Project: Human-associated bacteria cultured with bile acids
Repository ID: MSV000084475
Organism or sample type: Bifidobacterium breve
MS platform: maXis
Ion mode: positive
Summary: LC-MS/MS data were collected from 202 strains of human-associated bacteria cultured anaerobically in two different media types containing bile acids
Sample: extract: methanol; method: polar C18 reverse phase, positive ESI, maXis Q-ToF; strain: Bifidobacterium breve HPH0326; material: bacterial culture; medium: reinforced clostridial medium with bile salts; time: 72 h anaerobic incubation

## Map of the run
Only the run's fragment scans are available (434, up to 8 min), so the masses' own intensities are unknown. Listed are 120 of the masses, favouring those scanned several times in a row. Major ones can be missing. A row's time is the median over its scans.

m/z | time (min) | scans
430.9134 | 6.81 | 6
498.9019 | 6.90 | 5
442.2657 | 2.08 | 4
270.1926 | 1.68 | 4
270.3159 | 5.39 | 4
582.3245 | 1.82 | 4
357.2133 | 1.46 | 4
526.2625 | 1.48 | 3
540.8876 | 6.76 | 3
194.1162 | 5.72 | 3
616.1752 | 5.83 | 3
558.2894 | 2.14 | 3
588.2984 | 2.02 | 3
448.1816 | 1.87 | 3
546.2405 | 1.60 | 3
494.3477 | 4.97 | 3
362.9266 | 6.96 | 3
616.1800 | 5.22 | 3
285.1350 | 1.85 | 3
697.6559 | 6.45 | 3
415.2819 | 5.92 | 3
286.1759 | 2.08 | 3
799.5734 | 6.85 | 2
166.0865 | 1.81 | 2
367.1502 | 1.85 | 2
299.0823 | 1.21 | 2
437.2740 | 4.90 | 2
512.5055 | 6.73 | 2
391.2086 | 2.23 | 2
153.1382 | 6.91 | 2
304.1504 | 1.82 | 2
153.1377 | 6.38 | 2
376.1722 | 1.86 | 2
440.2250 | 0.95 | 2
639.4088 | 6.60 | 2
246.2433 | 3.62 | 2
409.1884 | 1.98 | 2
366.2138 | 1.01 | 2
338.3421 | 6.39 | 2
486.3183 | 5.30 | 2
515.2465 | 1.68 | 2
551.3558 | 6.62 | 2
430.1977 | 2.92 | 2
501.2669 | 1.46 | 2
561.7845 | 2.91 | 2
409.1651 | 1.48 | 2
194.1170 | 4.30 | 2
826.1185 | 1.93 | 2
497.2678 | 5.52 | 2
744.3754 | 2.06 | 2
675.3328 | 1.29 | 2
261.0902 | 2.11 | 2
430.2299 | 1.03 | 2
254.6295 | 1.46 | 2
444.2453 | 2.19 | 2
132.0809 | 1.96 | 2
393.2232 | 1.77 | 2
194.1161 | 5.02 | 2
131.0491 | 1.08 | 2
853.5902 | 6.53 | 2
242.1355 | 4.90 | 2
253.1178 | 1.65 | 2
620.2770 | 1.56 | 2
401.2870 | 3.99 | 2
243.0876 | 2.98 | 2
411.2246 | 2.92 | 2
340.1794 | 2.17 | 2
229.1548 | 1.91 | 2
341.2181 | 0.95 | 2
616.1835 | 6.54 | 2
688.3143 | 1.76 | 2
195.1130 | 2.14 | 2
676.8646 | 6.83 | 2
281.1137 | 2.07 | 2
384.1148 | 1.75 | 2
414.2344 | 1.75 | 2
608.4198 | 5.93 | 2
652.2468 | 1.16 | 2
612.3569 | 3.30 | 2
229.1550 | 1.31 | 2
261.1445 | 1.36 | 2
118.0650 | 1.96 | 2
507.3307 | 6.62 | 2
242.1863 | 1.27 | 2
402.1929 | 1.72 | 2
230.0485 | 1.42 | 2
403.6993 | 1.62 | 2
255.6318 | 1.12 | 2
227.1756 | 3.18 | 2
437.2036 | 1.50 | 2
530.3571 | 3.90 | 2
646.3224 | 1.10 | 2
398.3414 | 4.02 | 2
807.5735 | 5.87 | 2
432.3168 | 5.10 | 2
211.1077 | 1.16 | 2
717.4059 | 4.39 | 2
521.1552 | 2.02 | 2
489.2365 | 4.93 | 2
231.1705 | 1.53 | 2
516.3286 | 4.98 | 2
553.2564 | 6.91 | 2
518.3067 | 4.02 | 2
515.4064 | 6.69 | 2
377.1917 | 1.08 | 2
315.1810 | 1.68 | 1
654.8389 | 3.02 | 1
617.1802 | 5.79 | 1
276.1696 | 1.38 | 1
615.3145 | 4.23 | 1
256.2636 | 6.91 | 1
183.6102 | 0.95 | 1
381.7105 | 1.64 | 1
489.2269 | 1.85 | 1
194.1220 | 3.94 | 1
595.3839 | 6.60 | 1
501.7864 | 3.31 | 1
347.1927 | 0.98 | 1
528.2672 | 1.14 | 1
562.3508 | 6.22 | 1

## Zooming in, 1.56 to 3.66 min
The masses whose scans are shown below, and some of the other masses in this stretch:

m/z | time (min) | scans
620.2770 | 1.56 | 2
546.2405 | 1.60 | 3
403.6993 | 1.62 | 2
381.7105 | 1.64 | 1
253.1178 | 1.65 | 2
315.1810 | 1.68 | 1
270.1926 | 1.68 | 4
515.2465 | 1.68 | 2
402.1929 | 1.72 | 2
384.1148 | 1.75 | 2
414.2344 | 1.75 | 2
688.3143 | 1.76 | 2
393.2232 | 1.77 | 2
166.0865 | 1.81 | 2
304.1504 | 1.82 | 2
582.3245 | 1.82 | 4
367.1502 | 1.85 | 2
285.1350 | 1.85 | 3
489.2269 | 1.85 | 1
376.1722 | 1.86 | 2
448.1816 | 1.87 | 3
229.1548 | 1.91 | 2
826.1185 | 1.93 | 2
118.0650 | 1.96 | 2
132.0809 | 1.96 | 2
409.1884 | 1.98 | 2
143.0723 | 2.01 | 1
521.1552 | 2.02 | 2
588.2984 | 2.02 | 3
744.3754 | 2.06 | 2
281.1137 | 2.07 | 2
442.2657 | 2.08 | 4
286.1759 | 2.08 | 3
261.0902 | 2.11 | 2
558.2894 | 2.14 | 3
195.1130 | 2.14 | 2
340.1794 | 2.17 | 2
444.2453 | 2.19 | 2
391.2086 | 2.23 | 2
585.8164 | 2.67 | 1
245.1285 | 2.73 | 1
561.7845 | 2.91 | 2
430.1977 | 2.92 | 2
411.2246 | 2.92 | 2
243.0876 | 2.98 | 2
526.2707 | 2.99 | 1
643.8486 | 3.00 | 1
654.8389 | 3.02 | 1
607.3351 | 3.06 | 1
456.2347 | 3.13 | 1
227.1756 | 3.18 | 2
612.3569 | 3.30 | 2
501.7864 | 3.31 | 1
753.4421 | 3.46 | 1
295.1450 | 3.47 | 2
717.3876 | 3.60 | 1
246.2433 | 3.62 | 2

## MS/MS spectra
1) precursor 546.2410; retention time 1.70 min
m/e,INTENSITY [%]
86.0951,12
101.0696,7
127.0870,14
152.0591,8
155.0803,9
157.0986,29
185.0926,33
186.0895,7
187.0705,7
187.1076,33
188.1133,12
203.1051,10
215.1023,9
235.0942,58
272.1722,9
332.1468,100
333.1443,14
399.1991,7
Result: Likely formula C22H35N5O11 ([M+H]+, ion C22H36N5O11+). (p = 0.93).
Chance of each structure for C22H35N5O11 [M+H]+: CC(C)C(NC(=O)C(N)CC(=O)O)C(=O)N1CCCC1C(=O)NC(CO)C(=O)NC(CCC(=O)O)C(=O)O (in silico) (22%) | not listed (78%)

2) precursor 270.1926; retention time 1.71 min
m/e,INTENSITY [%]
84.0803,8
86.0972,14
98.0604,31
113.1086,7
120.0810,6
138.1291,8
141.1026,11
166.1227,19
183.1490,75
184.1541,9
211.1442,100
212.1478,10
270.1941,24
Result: Fragments: 211.1442 C11H19N2O2+, 183.1490 C10H19N2O+, 166.1227 C10H16NO+, 98.0604 C5H8NO+. Likely formula C12H23N5O2 ([M+H]+, ion C12H24N5O2+). (p = 0.95).
Chance of each structure for C12H23N5O2 [M+H]+: cyclo(L-Leu-Arg), CC(C)CC1NC(=O)C(CCCNC(=N)N)NC1=O (44%) | CCC(C)C1NC(=O)C(CCCNC(=N)N)NC1=O (in silico) (7%) | not listed (49%)

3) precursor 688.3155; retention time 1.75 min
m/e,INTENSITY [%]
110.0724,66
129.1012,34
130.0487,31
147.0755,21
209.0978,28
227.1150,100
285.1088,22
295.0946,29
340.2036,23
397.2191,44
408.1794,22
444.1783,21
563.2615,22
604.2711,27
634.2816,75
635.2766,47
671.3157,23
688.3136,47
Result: Formula C35H39F2N9O4 ([M+H]+), rings plus double bonds: 20. No structure assigned.

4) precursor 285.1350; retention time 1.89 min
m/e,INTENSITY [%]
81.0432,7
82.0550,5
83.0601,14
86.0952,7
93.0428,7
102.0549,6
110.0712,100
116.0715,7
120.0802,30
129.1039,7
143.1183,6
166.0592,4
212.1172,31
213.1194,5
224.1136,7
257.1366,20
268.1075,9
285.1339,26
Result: Tentatively CYCLO(-HIS-PHE), O=C1NC(Cc2cnc[nH]2)C(=O)NC1Cc1ccccc1 or a related isomer (C15H16N4O2, [M+H]+). (p = 0.60)

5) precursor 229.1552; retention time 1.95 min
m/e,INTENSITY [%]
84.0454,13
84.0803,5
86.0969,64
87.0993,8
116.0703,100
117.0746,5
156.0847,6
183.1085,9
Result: Likely formula C11H20N2O3 ([M+H]+, ion C11H21N2O3+). (p = 0.81) Likely class: Carboxylic acids and derivatives. A better scan would help confirm this.

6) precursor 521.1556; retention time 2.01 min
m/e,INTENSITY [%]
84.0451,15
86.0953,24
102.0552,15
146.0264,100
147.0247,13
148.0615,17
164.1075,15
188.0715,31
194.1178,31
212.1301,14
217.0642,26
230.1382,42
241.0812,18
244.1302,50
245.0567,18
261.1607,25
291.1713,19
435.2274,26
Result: Best ion formula, uncertain: C19H29N4O11S+. (p = 0.58)

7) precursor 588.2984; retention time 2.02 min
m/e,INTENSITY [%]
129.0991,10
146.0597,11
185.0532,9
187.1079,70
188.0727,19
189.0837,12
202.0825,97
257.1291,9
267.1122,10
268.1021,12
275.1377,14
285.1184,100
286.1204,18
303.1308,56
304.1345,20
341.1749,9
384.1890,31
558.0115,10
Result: Likely formula C24H41N7O10 ([M+H]+, ion C24H42N7O10+). (p = 0.88)

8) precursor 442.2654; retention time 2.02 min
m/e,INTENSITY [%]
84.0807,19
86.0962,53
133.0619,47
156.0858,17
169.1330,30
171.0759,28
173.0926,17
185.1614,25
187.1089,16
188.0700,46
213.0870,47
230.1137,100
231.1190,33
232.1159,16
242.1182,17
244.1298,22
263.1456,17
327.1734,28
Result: Best ion formula, uncertain: C20H36N5O6+. (p = 0.55)

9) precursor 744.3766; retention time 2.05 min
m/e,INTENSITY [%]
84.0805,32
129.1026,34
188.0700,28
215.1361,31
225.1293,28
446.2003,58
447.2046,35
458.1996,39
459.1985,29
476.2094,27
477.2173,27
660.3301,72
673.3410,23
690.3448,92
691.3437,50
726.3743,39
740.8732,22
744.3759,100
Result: Losses from the precursor: 3 H2O to 690.3448. Small ions: 129.1026 C6H13N2O+, 84.0805 C5H10N+. Often a marker: 84.0805 (lysine or pipecolate immonium); isomers are possible.

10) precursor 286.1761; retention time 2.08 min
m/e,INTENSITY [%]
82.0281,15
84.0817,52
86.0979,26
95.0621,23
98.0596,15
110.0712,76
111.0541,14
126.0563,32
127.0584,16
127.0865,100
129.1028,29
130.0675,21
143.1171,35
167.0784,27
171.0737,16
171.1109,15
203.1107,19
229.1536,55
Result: Best ion formula, uncertain: C13H24N3O4+.

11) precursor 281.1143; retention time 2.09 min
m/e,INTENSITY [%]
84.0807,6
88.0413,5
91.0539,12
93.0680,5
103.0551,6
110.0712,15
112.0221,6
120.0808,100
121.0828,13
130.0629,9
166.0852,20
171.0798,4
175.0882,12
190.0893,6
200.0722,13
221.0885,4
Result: Tentatively Asp-Phe, NC(CC(=O)O)C(=O)NC(Cc1ccccc1)C(=O)O or a related isomer (C13H16N2O5, [M+H]+). A better scan would help confirm this. (p = 0.52)

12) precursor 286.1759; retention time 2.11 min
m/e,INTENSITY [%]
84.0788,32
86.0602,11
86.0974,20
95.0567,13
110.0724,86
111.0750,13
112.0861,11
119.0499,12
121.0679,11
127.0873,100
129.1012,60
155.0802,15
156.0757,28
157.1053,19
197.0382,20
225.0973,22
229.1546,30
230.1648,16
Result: Best ion formula, uncertain: C13H24N3O4+.

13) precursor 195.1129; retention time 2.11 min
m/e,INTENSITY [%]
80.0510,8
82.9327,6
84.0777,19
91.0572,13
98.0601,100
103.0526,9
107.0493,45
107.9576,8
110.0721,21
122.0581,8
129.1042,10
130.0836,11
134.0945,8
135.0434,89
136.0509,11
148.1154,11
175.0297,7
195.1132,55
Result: The ion is C10H15N2O2+. A better scan would help confirm this. (p = 0.94)

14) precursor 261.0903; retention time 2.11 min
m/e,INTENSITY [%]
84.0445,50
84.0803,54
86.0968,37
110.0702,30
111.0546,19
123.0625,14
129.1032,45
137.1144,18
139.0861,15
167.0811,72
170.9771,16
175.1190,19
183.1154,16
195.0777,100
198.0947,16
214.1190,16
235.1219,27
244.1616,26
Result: Best ion formula, uncertain: C10H17N2O4S+. A better scan would help confirm this.

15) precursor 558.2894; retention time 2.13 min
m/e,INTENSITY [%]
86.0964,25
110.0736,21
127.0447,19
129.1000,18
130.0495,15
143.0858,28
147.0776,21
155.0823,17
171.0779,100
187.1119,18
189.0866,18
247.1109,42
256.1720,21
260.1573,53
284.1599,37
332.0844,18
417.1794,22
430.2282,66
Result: Likely formula C23H39N7O9 ([M+H]+, ion C23H40N7O9+). A better scan would help confirm this. (p = 0.86)

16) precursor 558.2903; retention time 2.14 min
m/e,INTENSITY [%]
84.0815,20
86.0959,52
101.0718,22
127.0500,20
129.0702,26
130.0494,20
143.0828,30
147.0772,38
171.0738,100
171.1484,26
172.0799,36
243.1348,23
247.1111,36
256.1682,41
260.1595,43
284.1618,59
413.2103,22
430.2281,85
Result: Best ion formula, uncertain: C23H40N7O9+. A better scan would help confirm this. (p = 0.64)

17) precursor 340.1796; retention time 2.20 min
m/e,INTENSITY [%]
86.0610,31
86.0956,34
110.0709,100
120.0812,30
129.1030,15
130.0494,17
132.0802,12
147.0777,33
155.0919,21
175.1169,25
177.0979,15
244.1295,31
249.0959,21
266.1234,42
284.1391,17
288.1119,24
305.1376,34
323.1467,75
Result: Small ions: 155.0919 C6H11N4O+, 130.0494 C5H8NO3+, 120.0812 C8H10N+, 110.0709 C5H8N3+, 86.0956 C5H12N+. Often a marker: 120.0812 (phenylalanine immonium), 110.0709 (histidine immonium), 86.0956 (leucine or isoleucine immonium); isomers are possible.

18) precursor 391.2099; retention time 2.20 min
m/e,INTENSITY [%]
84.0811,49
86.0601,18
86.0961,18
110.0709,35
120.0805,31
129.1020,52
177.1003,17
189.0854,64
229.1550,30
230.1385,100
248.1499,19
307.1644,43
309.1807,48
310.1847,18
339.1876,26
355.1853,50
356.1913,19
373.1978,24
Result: Losses from the precursor: H2O to 373.1978. Best ion formula, uncertain: C17H31N2O8+. A better scan would help confirm this. (p = 0.74).
Chance of each structure for C17H30N2O8 [M+H]+: CC(C)CC(NCC(=O)C(O)C(O)C(O)CO)C(=O)N1CCCC1C(=O)O (in silico) (11%) | not listed (89%)

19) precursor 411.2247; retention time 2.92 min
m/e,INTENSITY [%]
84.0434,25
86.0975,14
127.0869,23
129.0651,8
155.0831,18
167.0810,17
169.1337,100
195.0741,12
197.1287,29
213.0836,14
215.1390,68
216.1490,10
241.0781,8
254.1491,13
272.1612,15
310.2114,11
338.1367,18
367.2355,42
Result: Losses from the precursor: CO2 to 367.2355. Best ion formula, uncertain: C19H31N4O6+. A better scan would help confirm this. (p = 0.77)

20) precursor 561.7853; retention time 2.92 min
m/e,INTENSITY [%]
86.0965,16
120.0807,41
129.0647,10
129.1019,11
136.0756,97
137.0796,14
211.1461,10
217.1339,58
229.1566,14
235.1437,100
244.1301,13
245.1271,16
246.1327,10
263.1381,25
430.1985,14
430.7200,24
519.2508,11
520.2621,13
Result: Small ions: 120.0807 C8H10N+, 86.0965 C5H12N+. Often a marker: 120.0807 (phenylalanine immonium), 86.0965 (leucine or isoleucine immonium); isomers are possible.

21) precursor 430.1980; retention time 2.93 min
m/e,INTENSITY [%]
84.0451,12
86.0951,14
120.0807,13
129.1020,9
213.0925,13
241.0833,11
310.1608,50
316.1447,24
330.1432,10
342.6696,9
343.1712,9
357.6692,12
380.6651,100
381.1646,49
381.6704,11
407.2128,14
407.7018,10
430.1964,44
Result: Small ions: 120.0807 C8H10N+, 84.0451 C4H6NO+.

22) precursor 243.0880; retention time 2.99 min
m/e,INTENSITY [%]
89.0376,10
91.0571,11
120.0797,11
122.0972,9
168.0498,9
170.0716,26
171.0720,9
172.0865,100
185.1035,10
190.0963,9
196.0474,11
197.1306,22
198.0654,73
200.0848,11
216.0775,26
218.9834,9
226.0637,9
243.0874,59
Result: Losses from the precursor: HCN to 216.0775, CH3NO to 198.0654. Fragments: 198.0654 C11H8N3O+, 172.0865 C10H10N3+. [M+H]+ of C12H10N4O2; best candidate, uncertain: lumichrome, Cc1cc2nc3[nH]c(=O)[nH]c(=O)c3nc2cc1C. (p = 0.56). Likely class: Pteridines and derivatives.
Chance of each structure for C12H10N4O2 [M+H]+: lumichrome, Cc1cc2nc3[nH]c(=O)[nH]c(=O)c3nc2cc1C (56%) | 7,9-dimethyl-1H-benzo[g]pteridine-2,4-dione, Cc1cc(C)c2nc3[nH]c(=O)[nH]c(=O)c3nc2c1 (3%) | not listed (41%)

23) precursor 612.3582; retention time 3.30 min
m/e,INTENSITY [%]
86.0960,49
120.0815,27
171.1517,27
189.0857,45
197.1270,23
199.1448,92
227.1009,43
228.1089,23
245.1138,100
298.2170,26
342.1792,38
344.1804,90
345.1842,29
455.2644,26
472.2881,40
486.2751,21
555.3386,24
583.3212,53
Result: Small ions: 120.0815 C8H10N+, 86.0960 C5H12N+. Often a marker: 120.0815 (phenylalanine immonium), 86.0960 (leucine or isoleucine immonium); isomers are possible.

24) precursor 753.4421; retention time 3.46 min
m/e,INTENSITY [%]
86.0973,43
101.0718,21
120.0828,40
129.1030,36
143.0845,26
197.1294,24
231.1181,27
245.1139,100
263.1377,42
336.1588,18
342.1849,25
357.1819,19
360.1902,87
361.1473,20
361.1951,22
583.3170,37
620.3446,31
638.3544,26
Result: Small ions: 129.1030 C6H13N2O+, 101.0718 C4H9N2O+, 86.0973 C5H12N+. Often a marker: 86.0973 (leucine or isoleucine immonium); isomers are possible.

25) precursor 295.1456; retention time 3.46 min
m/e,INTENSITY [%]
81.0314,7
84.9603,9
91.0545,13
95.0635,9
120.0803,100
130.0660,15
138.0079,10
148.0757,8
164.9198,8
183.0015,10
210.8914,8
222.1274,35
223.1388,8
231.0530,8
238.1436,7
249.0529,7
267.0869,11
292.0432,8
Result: Likely formula C18H18N2O2 ([M+H]+, ion C18H19N2O2+). A better scan would help confirm this. (p = 0.72)

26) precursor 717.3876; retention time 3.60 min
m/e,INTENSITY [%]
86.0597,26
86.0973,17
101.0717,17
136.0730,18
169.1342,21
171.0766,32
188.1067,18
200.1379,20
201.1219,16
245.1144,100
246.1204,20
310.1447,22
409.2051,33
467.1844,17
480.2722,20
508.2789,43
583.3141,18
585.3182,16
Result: Small ions: 169.1342 C9H17N2O+, 101.0717 C4H9N2O+, 86.0973 C5H12N+, 86.0597 C4H8NO+. Often a marker: 86.0973 (leucine or isoleucine immonium); isomers are possible.

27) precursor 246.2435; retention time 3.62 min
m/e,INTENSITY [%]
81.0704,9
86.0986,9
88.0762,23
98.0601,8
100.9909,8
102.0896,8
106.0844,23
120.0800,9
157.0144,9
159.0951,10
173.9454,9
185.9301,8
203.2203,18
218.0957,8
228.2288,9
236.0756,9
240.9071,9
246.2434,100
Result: Best ion formula, uncertain: C14H32NO2+.

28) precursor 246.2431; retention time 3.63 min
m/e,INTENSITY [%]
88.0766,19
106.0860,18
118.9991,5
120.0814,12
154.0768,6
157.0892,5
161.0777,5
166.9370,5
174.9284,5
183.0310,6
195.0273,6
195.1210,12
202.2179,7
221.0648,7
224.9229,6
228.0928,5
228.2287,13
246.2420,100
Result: Best ion formula, uncertain: C14H32NO2+.

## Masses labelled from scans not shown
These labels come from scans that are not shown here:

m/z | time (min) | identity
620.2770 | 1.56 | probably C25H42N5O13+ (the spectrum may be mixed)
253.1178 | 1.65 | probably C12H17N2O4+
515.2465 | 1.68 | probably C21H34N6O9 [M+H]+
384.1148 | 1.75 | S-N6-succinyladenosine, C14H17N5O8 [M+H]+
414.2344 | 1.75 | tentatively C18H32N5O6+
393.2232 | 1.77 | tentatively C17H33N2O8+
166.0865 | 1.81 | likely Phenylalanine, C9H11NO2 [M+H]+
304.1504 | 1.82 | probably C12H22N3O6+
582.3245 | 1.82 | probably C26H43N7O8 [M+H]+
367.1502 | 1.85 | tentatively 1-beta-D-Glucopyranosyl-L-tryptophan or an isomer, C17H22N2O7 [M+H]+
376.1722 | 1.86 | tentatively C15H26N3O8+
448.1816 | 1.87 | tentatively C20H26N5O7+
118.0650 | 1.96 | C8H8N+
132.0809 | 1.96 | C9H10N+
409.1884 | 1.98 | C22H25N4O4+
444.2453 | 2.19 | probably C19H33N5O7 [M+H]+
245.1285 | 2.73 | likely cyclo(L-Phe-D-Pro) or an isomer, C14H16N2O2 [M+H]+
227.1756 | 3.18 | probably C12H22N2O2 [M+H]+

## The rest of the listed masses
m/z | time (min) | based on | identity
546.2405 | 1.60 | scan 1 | probably C22H35N5O11 [M+H]+
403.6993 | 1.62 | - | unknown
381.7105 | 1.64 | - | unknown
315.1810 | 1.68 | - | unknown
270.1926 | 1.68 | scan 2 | probably C12H23N5O2 [M+H]+
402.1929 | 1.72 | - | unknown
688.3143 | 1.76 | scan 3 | probably C35H39F2N9O4 [M+H]+
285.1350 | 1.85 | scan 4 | tentatively CYCLO(-HIS-PHE) or an isomer, C15H16N4O2 [M+H]+
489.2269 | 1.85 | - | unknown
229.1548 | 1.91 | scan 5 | probably C11H20N2O3 [M+H]+
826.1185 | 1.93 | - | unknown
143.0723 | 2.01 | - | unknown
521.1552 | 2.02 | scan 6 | tentatively C19H29N4O11S+
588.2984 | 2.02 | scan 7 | probably C24H41N7O10 [M+H]+
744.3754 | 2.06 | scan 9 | unknown
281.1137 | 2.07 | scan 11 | tentatively Asp-Phe or an isomer, C13H16N2O5 [M+H]+
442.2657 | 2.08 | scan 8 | tentatively C20H36N5O6+
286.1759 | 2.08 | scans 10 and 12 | tentatively C13H24N3O4+
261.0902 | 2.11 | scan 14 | tentatively C10H17N2O4S+
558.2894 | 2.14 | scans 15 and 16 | probably C23H39N7O9 [M+H]+
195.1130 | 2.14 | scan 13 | probably C10H15N2O2+
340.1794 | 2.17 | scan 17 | unknown
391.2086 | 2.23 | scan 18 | tentatively C17H31N2O8+
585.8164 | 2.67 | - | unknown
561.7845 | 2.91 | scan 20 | unknown
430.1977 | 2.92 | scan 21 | unknown
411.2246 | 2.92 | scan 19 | tentatively C19H31N4O6+
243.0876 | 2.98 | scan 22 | tentatively lumichrome, C12H10N4O2 [M+H]+
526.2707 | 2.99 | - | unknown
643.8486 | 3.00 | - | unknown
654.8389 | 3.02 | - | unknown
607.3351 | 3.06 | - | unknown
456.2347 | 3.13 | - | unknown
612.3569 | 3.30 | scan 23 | unknown
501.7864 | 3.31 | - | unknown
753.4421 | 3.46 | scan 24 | unknown
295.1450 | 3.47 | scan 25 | probably C18H18N2O2 [M+H]+
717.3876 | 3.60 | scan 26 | unknown
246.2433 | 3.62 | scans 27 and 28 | tentatively C14H32NO2+